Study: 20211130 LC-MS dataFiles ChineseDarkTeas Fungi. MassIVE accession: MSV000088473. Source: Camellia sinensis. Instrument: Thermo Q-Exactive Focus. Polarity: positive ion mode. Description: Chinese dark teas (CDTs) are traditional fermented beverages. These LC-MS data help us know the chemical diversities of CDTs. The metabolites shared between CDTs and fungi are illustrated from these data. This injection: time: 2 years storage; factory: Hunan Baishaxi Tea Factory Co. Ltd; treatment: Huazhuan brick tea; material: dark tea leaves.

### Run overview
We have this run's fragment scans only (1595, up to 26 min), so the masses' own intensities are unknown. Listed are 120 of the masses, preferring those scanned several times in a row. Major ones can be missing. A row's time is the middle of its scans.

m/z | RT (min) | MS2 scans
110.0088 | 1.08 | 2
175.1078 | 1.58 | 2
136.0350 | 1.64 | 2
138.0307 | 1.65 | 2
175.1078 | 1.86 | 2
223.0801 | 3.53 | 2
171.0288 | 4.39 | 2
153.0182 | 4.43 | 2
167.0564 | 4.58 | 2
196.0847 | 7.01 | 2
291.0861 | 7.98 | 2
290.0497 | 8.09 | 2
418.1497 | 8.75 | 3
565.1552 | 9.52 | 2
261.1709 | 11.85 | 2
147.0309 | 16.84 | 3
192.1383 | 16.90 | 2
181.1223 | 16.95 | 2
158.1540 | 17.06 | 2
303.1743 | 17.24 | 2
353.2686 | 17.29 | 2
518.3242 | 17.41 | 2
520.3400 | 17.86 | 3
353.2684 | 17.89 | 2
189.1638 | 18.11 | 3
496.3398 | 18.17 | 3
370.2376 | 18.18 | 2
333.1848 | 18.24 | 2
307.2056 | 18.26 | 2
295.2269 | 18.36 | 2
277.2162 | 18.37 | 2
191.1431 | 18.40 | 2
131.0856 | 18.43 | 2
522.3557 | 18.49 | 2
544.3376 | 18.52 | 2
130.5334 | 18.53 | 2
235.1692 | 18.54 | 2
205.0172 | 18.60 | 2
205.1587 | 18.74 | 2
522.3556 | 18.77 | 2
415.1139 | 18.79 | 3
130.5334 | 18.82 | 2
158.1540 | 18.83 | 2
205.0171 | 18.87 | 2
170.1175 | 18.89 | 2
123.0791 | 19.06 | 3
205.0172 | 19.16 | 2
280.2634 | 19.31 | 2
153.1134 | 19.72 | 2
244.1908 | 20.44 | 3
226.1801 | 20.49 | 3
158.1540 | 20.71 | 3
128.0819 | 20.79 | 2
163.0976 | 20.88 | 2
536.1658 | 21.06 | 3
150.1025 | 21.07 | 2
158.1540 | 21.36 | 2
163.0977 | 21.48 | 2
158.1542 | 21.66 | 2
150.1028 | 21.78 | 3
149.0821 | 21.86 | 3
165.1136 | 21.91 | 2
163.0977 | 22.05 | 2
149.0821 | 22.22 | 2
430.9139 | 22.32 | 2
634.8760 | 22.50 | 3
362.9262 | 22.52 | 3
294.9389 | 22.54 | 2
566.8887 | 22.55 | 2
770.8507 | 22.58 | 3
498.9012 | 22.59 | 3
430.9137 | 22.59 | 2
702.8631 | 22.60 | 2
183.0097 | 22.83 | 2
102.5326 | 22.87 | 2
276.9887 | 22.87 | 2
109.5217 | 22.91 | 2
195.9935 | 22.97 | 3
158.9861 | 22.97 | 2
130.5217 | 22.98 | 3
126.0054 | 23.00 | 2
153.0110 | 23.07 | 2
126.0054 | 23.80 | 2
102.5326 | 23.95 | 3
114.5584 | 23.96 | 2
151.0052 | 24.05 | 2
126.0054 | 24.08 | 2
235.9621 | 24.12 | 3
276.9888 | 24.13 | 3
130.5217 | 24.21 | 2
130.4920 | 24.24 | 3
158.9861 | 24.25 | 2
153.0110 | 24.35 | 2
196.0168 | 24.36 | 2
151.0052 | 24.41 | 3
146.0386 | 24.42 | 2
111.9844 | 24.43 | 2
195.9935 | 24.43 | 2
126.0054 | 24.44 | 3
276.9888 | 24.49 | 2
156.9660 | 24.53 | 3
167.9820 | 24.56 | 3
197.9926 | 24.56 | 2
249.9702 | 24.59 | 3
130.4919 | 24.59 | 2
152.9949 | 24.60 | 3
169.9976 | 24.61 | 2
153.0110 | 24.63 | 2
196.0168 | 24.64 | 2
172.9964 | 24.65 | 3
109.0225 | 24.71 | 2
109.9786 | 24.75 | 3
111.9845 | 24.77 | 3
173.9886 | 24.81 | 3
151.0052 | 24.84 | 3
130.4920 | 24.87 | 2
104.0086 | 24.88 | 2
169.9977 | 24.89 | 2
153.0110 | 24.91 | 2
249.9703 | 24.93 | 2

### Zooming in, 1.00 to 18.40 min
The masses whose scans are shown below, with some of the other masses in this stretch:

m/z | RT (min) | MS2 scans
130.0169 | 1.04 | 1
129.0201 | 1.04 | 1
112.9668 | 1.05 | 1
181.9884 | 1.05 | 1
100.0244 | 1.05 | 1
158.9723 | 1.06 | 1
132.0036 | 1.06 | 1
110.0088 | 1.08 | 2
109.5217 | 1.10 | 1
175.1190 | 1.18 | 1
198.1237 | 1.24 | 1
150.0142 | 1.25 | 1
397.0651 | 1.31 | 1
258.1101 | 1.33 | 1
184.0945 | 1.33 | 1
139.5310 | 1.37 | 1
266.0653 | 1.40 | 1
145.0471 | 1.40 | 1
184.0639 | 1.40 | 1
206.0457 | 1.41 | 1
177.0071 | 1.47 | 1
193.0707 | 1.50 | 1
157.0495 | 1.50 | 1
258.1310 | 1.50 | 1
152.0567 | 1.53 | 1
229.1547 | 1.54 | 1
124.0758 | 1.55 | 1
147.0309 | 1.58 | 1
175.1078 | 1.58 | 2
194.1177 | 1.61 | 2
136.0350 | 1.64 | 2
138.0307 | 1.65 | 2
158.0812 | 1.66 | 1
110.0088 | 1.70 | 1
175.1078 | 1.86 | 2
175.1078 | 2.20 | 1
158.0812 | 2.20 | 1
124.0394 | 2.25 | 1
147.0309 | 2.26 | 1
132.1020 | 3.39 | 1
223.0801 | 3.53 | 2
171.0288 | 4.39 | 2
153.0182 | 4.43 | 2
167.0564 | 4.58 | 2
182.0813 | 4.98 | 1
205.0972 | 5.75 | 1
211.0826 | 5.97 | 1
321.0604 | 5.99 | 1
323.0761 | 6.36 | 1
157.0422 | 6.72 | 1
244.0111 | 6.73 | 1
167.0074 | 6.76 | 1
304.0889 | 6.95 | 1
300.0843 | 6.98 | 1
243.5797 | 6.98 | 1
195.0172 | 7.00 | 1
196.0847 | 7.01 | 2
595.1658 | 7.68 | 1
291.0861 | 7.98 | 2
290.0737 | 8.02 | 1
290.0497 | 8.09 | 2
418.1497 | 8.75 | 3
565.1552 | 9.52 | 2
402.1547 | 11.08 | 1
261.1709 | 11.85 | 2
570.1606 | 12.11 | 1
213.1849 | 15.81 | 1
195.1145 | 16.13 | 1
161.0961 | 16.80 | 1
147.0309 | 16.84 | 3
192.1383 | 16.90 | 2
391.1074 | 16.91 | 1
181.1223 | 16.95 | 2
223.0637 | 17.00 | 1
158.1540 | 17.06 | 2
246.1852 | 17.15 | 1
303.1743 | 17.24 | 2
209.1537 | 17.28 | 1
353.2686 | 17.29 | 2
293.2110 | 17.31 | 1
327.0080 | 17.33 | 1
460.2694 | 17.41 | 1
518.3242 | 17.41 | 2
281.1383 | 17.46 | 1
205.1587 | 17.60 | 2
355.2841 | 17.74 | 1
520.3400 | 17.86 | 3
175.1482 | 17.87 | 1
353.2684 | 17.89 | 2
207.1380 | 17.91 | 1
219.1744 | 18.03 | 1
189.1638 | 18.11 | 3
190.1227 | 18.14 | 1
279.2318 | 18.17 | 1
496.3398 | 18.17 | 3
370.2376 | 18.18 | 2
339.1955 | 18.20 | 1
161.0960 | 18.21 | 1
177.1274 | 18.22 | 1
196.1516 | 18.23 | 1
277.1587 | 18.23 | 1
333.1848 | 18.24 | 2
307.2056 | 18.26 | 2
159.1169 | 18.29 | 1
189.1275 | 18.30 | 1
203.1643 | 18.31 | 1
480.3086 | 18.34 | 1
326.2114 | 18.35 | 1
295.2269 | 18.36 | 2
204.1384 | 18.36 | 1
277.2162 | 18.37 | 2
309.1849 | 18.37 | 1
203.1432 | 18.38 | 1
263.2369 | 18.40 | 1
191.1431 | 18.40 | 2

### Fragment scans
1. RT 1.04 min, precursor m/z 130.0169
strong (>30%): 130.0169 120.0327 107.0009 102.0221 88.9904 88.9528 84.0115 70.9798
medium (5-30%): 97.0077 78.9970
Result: Precursor loses CO to 102.0221, CH2O2 to 84.0115. No formula scored well. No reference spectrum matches.

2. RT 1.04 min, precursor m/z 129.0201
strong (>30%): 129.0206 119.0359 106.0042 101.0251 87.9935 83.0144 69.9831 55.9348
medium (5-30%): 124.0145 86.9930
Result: Precursor loses CO to 101.0251, CH2O2 to 83.0144. No formula scored well. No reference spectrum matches.

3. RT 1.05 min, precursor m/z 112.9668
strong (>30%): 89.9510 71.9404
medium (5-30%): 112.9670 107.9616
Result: Likely inorganic or metal-containing ion.

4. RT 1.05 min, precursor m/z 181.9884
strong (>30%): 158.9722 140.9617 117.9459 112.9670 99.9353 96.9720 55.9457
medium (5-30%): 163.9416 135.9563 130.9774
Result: Likely inorganic or metal-containing ion.

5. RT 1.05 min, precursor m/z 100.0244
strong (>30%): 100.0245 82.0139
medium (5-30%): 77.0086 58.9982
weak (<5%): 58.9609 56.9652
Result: Probably not a sample metabolite as such: magnesium adduct ion, MgC2H6NO2+. This scan alone may not settle the call.

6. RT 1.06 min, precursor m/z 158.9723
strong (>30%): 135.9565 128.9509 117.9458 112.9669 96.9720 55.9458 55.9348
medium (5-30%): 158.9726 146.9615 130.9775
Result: Likely inorganic or metal-containing ion.

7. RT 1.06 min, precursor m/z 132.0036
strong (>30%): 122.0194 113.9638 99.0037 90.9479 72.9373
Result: Likely inorganic or metal-containing ion.

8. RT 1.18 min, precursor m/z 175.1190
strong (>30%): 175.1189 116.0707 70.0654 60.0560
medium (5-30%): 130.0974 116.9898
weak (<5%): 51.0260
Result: Precursor loses CH3NO to 130.0974. Tentatively Arginine, NC(N)=NCCCC(N)C(=O)O (C6H14N4O2, [M+H]+). Likely class: Carboxylic acids and derivatives.
Structure candidates for C6H14N4O2 [M+H]+, most likely first:
- Arginine, NC(N)=NCCCC(N)C(=O)O (68%)
- other (32%)

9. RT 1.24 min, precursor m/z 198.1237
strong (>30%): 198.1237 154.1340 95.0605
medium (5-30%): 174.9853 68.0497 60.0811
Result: Precursor loses CO2 to 154.1340. Tentatively Hercynine, C[N+](C)(C)C(Cc1cnc[nH]1)C(=O)[O-] (C9H15N3O2, [M+H]+). Likely class: Carboxylic acids and derivatives.
Structure candidates for C9H15N3O2 [M+H]+, most likely first:
- Hercynine, C[N+](C)(C)C(Cc1cnc[nH]1)C(=O)[O-] (70%)
- other (30%)

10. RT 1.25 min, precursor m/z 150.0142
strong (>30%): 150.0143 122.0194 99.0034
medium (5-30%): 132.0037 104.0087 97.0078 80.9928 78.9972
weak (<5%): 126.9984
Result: Precursor loses H2O to 132.0037, CO to 122.0194. No formula scored well. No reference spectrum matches.

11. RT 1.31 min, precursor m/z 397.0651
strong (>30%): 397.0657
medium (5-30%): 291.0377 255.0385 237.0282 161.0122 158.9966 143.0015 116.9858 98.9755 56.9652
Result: Probably not a sample metabolite as such: calcium adduct ion, CaC12H21O12+.

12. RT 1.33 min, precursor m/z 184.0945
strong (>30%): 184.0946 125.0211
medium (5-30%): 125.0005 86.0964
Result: Precursor loses C3H9N to 125.0211. Tentatively Carnitine, C[N+](C)(C)CC(O)CC(=O)O (C7H15NO3, [M+Na]+).
Structure candidates for C7H16NO3 [M+Na]+, most likely first:
- Carnitine, C[N+](C)(C)CC(O)CC(=O)O (64%)
- other (36%)

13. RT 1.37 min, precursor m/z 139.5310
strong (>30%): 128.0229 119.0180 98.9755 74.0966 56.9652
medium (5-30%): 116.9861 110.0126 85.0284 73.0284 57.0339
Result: No formula scored well. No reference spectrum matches.

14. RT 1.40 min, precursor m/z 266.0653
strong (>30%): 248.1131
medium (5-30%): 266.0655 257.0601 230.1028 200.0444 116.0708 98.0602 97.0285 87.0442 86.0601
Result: By mass alone: 116.0708 C5H10NO2+, 98.0602 C5H8NO+, 97.0285 C5H5O2+, 87.0442 C4H7O2+, 86.0601 C4H8NO+. No formula scored well. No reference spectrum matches.

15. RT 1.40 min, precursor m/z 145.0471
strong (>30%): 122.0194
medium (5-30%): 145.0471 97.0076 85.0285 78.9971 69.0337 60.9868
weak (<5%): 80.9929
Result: Assigned product ions: 85.0285 C4H5O2+, 69.0337 C4H5O+. The ion is C4H10NaO4+. Some main peaks are unassigned, so the spectrum may be mixed.

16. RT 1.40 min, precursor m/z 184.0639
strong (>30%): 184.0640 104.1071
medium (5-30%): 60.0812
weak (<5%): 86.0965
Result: Precursor loses SO3 to 104.1071. [M+H]+ of C5H13NO4S, probably choline sulfate, C[N+](C)(C)CCOS(=O)(=O)[O-]. Likely class: Organic sulfuric acids and derivatives.
Structure candidates for C5H13NO4S [M+H]+, most likely first:
- choline sulfate, C[N+](C)(C)CCOS(=O)(=O)[O-] (82%)
- other (18%)

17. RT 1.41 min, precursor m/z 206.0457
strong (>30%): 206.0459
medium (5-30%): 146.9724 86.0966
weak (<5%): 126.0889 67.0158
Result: Elutes with scan 16, and together they fit one molecule, C5H13NO4S, as [M+H]+ there and [M+Na]+ here. Precursor loses C3H9N to 146.9724. [M+Na]+ of C5H13NO4S, probably choline sulfate, C[N+](C)(C)CCOS(=O)(=O)[O-]. Likely class: Organic sulfuric acids and derivatives.
Structure candidates for C5H13NO4S [M+Na]+, most likely first:
- choline sulfate, C[N+](C)(C)CCOS(=O)(=O)[O-] (80%)
- other (20%)

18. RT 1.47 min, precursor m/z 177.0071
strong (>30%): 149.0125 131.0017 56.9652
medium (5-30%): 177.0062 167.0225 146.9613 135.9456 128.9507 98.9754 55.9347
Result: Likely inorganic or metal-containing ion.

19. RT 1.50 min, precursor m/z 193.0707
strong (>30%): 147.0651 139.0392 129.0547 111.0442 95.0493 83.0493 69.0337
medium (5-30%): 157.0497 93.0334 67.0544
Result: Level 2: Quinic acid | C7H12O6 | [M+H]+ | O=C(O)C1(O)CC(O)C(O)C(O)C1. Class: Organooxygen compounds.

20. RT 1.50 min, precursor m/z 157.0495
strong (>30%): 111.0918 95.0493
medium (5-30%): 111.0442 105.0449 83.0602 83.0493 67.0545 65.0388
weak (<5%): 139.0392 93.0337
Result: Appears at about the same time as scan 19, and the two masses fit one molecule, C7H12O6, as [M+H]+ there and [M+H-2H2O]+ here. That would make the ion C7H9O4+.

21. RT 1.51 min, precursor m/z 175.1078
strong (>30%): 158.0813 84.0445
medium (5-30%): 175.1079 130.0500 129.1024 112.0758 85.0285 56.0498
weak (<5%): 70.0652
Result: Precursor loses NH3 to 158.0813, C2H7N to 130.0500, CH2O2 to 129.1024, C3H9NO2 to 84.0445. Assigned ions: 158.0813 C7H12NO3+, 130.0500 C5H8NO3+, 129.1024 C6H13N2O+, 84.0445 C4H6NO+. [M+H]+ of C7H14N2O3, probably Theanine, CCNC(=O)CCC(N)C(=O)O.
Structure candidates for C7H14N2O3 [M+H]+, most likely first:
- Theanine, CCNC(=O)CCC(N)C(=O)O (88%)
- other (12%)

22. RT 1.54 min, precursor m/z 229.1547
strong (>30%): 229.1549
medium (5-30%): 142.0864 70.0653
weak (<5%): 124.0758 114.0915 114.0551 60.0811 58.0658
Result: Assigned product ions: 142.0864 C7H12NO2+, 70.0653 C4H8N+. [M]+ of C11H21N2O3; a weak lead is Tmap, CC(C(=O)N1CCCC1C(=O)[O-])[N+](C)(C)C or something close to it. Likely class: Carboxylic acids and derivatives.
Structure candidates for C11H20N2O3 [M]+, most likely first:
- Tmap, CC(C(=O)N1CCCC1C(=O)[O-])[N+](C)(C)C (44%)
- other (56%)

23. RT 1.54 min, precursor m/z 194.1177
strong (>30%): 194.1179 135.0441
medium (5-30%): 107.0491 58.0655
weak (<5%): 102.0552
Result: Precursor loses C3H9N to 135.0441. Fragments: 135.0441 C8H7O2+, 107.0491 C7H7O+, 102.0552 C4H8NO2+, 58.0655 C3H8N+. [M]+ of C11H16NO2; a weak lead is (4-carboxyphenyl)methyl-trimethylazanium, C[N+](C)(C)Cc1ccc(C(=O)O)cc1 or something close to it.
Structure candidates for C11H16NO2 [M]+, most likely first:
- (4-carboxyphenyl)methyl-trimethylazanium, C[N+](C)(C)Cc1ccc(C(=O)O)cc1 (35%)
- (3-carboxyphenyl)methyl-trimethylazanium, C[N+](C)(C)Cc1cccc(C(=O)O)c1 (6%)
- other (59%)

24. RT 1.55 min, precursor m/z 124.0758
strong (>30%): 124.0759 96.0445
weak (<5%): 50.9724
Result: Precursor loses C2H4 to 96.0445. Likely formula C7H9NO ([M+H]+, ion C7H10NO+). This scan alone may not settle the call.
Structure candidates for C7H9NO [M+H]+, most likely first:
- 2-ethoxypyridine, CCOc1ccccn1 (32%)
- 3-ethoxypyridine, CCOc1cccnc1 (13%)
- other (55%)

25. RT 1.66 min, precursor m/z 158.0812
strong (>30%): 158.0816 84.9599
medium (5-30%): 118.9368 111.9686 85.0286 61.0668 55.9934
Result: Elutes with scan 21, and together they fit one molecule, C7H14N2O3, as [M+H]+ there and [M+H-NH3]+ here. The ion is then C7H12NO3+.

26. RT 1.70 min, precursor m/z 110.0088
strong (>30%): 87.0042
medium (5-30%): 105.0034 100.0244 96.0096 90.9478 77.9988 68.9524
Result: Probably not a sample metabolite as such: magnesium adduct ion, MgC3H4NO2+.

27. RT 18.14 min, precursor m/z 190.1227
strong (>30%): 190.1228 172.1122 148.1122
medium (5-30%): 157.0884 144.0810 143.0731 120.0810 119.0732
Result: Fragments: 172.1122 C12H14N+, 148.1122 C10H14N+, 144.0810 C10H10N+, 120.0810 C8H10N+. Likely formula C12H15NO ([M+H]+, ion C12H16NO+).

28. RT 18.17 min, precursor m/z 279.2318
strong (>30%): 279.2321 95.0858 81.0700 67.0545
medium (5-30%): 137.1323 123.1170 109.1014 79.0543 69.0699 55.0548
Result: The ion is C18H31O2+. Likely class: Fatty Acyls.

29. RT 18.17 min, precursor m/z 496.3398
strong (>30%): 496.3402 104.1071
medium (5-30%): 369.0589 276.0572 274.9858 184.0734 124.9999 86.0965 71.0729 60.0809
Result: Fragments are those of a lysophosphatidylcholine. Mass fits LPC 16:0, C24H50NO7P, as [M+H]+.

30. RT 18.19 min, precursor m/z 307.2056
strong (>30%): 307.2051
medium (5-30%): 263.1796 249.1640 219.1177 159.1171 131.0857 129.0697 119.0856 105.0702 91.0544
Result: The ion is C22H27O+.

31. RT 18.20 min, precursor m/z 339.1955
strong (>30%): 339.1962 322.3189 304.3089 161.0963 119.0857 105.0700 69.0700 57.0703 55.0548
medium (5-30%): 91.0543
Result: The ion is C22H27O3+. This ion alone may not settle the call.

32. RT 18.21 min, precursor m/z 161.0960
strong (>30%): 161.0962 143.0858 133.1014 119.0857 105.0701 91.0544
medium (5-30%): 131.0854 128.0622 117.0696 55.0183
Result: Fragment formulas: 133.1014 C10H13+, 119.0857 C9H11+, 105.0701 C8H9+, 91.0544 C7H7+. The ion is C11H13O+.

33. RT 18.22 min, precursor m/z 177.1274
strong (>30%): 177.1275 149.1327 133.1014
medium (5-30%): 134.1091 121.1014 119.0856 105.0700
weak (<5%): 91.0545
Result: The ion is C12H17O+. Likely class: Benzene and substituted derivatives.

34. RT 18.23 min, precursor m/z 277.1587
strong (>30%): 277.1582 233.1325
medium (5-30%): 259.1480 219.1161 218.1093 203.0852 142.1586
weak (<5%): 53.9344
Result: The ion is C20H21O+.

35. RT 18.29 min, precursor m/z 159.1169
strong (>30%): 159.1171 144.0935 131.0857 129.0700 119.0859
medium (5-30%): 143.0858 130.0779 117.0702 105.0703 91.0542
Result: Fragments: 143.0858 C11H11+, 131.0857 C10H11+, 129.0700 C10H9+, 119.0859 C9H11+, 105.0703 C8H9+, 91.0542 C7H7+. The ion is C12H15+.

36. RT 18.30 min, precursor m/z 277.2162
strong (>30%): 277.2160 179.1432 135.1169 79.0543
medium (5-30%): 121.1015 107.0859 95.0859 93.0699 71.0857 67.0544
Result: Assigned ions: 179.1432 C12H19O+, 135.1169 C10H15+, 121.1015 C9H13+, 93.0699 C7H9+, 79.0543 C6H7+, 67.0544 C5H7+. The ion is C18H29O2+.

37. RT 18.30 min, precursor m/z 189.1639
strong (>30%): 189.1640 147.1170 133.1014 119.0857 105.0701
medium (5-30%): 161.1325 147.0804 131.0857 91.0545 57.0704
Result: Fragments: 147.1170 C11H15+, 133.1014 C10H13+, 119.0857 C9H11+. The ion is C14H21+.

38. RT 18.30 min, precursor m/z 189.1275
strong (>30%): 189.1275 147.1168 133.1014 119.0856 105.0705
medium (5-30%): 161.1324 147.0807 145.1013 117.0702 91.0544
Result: Fragment formulas: 161.1324 C12H17+, 147.1168 C11H15+, 133.1014 C10H13+, 119.0856 C9H11+, 105.0705 C8H9+, 91.0544 C7H7+. The ion is C13H17O+.

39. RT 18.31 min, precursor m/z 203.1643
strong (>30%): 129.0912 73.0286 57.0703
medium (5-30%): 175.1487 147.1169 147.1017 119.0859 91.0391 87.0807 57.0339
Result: Fragment formulas: 129.0912 C7H13O2+, 73.0286 C3H5O2+. Likely formula C11H22O3 ([M+H]+, ion C11H23O3+).
Structure candidates for C11H22O3 [M+H]+, most likely first:
- butyl 3-butoxypropanoate, CCCCOCCC(=O)OCCCC (7%)
- 2,3-dibutoxypropanal, CCCCOCC(C=O)OCCCC (4%)
- 1,1-dibutoxypropan-2-one, CCCCOC(OCCCC)C(C)=O (4%)
- 1,3-dibutoxypropan-2-one, CCCCOCC(=O)COCCCC (in silico) (4%)
- other (81%)

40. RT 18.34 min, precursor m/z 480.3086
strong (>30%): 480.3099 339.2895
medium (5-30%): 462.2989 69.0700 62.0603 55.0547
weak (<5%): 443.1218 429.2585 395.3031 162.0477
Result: Assigned product ions: 462.2989 C23H45NO6P+, 339.2895 C21H39O3+, 62.0603 C2H8NO+, 55.0547 C4H7+. lysophosphatidylethanolamine; LPE 18:1; C23H46NO7P; [M+H]+.

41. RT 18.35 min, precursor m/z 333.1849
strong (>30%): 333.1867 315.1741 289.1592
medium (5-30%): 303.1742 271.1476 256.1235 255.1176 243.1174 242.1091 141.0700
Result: The ion is C23H25O2+.

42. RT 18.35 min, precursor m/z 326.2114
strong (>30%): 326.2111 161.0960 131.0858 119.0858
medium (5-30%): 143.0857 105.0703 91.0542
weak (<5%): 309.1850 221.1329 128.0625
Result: Fragment formulas: 161.0960 C11H13O+, 131.0858 C10H11+. The ion is C21H28NO2+. Likely class: Benzene and substituted derivatives.

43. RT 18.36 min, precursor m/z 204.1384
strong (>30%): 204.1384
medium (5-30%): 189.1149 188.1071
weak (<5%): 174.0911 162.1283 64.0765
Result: Likely formula C13H17NO ([M+H]+, ion C13H18NO+).

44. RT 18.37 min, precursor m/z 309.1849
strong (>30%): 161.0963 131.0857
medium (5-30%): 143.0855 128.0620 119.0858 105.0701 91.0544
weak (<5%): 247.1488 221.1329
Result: Likely formula C21H24O2 ([M+H]+, ion C21H25O2+).

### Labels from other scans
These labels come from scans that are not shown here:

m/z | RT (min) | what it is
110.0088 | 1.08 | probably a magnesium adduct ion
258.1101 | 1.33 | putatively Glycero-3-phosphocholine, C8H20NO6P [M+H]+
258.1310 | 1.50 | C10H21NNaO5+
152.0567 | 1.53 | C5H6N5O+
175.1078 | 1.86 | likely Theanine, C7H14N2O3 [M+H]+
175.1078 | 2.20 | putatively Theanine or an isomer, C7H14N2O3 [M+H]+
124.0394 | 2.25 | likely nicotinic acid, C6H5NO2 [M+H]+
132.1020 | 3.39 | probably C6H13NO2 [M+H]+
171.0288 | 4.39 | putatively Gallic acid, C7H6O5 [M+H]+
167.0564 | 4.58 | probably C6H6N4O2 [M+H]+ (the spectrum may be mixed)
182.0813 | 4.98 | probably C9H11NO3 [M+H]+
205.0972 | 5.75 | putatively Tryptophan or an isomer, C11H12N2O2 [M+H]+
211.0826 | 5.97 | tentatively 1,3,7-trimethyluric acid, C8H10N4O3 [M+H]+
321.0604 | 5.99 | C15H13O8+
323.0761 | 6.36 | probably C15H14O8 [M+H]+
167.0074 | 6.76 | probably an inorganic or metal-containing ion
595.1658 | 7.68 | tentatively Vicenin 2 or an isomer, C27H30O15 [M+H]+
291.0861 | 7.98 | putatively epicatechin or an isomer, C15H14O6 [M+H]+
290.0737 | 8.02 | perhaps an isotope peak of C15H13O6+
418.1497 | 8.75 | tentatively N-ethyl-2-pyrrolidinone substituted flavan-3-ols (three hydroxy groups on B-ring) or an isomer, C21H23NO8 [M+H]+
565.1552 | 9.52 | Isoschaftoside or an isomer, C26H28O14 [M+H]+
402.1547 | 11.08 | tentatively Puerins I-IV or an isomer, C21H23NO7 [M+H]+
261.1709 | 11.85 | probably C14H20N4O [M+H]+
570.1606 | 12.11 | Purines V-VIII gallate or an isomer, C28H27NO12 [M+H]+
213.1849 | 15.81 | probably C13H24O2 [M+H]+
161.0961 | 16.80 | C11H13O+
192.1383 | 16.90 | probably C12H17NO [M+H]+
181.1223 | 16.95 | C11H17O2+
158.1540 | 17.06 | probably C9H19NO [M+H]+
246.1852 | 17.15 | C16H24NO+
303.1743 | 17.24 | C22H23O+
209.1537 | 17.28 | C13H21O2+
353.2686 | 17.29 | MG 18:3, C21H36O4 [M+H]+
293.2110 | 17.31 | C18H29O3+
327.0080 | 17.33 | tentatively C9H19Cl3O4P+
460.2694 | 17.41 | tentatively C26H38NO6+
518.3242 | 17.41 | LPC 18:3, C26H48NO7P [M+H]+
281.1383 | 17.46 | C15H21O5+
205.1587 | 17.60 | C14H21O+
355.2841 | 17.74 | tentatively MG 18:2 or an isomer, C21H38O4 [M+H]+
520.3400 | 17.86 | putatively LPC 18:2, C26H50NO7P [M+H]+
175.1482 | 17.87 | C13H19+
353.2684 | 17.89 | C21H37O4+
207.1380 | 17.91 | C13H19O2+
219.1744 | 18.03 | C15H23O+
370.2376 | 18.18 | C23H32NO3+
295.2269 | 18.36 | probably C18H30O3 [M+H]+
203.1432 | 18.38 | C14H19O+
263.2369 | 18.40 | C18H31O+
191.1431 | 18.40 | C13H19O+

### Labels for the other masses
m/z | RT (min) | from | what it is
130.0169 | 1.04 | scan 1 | unassigned
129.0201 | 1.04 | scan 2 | unassigned
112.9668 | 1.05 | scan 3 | probably an inorganic or metal-containing ion
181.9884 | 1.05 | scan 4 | probably an inorganic or metal-containing ion
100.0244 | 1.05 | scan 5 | probably a magnesium adduct ion
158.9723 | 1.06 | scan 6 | probably an inorganic or metal-containing ion
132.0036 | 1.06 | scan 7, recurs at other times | probably an inorganic or metal-containing ion (perhaps background, or a peak's tail)
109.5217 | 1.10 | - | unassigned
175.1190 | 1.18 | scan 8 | tentatively Arginine, C6H14N4O2 [M+H]+
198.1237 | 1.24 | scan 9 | tentatively Hercynine, C9H15N3O2 [M+H]+
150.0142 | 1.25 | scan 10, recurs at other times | unassigned (perhaps background, or a peak's tail)
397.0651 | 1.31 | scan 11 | probably a calcium adduct ion
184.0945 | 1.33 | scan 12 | tentatively Carnitine, C7H15NO3 [M+Na]+
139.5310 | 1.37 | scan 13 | unassigned
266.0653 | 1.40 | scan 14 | unassigned
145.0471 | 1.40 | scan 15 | probably C4H10NaO4+ (the spectrum may be mixed)
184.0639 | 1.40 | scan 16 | likely choline sulfate, C5H13NO4S [M+H]+
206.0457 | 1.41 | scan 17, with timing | probably [M+Na]+ of the molecule that gives 184.0639 (likely choline sulfate)
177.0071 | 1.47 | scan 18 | probably an inorganic or metal-containing ion
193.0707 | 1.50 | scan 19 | putatively Quinic acid, C7H12O6 [M+H]+
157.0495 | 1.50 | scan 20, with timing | probably [M+H-2H2O]+ of the molecule that gives 193.0707 (putatively Quinic acid)
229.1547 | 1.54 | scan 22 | tentatively Tmap or an isomer, C11H21N2O3 [M]+
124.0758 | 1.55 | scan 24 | probably C7H9NO [M+H]+
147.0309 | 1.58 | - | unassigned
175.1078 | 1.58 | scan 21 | likely Theanine, C7H14N2O3 [M+H]+
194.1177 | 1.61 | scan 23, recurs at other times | tentatively (4-carboxyphenyl)methyl-trimethylazanium or an isomer, C11H16NO2 [M]+, usually a lab contaminant (perhaps background, or a peak's tail)
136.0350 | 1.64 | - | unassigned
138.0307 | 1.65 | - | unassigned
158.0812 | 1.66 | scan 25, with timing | probably [M+H-NH3]+ of the molecule that gives 175.1078 (likely Theanine)
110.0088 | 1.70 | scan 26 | probably a magnesium adduct ion
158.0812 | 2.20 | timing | probably [M+H-NH3]+ of the molecule that gives 175.1078 (putatively Theanine or an isomer)
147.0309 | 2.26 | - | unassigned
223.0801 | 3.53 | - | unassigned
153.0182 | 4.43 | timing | probably [M+H-H2O]+ of the molecule that gives 171.0288 (putatively Gallic acid)
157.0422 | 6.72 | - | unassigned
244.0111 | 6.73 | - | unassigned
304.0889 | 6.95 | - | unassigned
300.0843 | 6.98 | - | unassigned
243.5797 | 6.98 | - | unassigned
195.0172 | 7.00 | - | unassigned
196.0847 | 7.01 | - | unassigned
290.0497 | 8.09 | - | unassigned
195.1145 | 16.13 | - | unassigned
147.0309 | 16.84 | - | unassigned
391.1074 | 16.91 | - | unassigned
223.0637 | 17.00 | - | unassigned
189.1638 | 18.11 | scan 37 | C14H21+
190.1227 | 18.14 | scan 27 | probably C12H15NO [M+H]+
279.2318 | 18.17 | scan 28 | C18H31O2+
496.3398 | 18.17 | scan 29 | LPC 16:0, C24H50NO7P [M+H]+
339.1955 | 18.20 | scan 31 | probably C22H27O3+
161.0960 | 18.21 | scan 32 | C11H13O+
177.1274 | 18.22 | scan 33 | C12H17O+
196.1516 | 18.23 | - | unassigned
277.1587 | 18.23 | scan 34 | C20H21O+
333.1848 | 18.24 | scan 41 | C23H25O2+
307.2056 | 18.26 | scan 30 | C22H27O+
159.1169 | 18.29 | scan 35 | C12H15+
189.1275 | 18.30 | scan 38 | C13H17O+
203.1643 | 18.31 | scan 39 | probably C11H22O3 [M+H]+
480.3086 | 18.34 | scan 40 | LPE 18:1, C23H46NO7P [M+H]+
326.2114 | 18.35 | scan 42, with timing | probably [M+NH4]+ of the molecule that gives 309.1849 (C21H24O2)
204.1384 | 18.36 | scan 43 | probably C13H17NO [M+H]+
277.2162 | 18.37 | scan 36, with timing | probably [M+H-H2O]+ of the molecule that gives 295.2269 (C18H30O3)
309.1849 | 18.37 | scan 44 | probably C21H24O2 [M+H]+

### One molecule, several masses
- At 1.40 min, 2 masses probably come from one molecule, likely choline sulfate (C5H13NO4S): 184.0639 [M+H]+ and 206.0457 [M+Na]+.
- At 1.50 min, 2 masses probably come from one molecule, putatively Quinic acid (C7H12O6): 193.0707 [M+H]+ and 157.0495 [M+H-2H2O]+.
- At 1.58 min, 2 masses probably come from one molecule, likely Theanine (C7H14N2O3): 175.1078 [M+H]+ and 158.0812 [M+H-NH3]+.
- At 2.20 min, 2 masses probably come from one molecule, putatively Theanine or an isomer (C7H14N2O3): 175.1078 [M+H]+ and 158.0812 [M+H-NH3]+.
- At 4.39 min, 2 masses probably come from one molecule, putatively Gallic acid (C7H6O5): 171.0288 [M+H]+ and 153.0182 [M+H-H2O]+.
- At 18.36 min, 2 masses probably come from one molecule, C18H30O3: 295.2269 [M+H]+ and 277.2162 [M+H-H2O]+.
- At 18.37 min, 2 masses probably come from one molecule, C21H24O2: 309.1849 [M+H]+ and 326.2114 [M+NH4]+.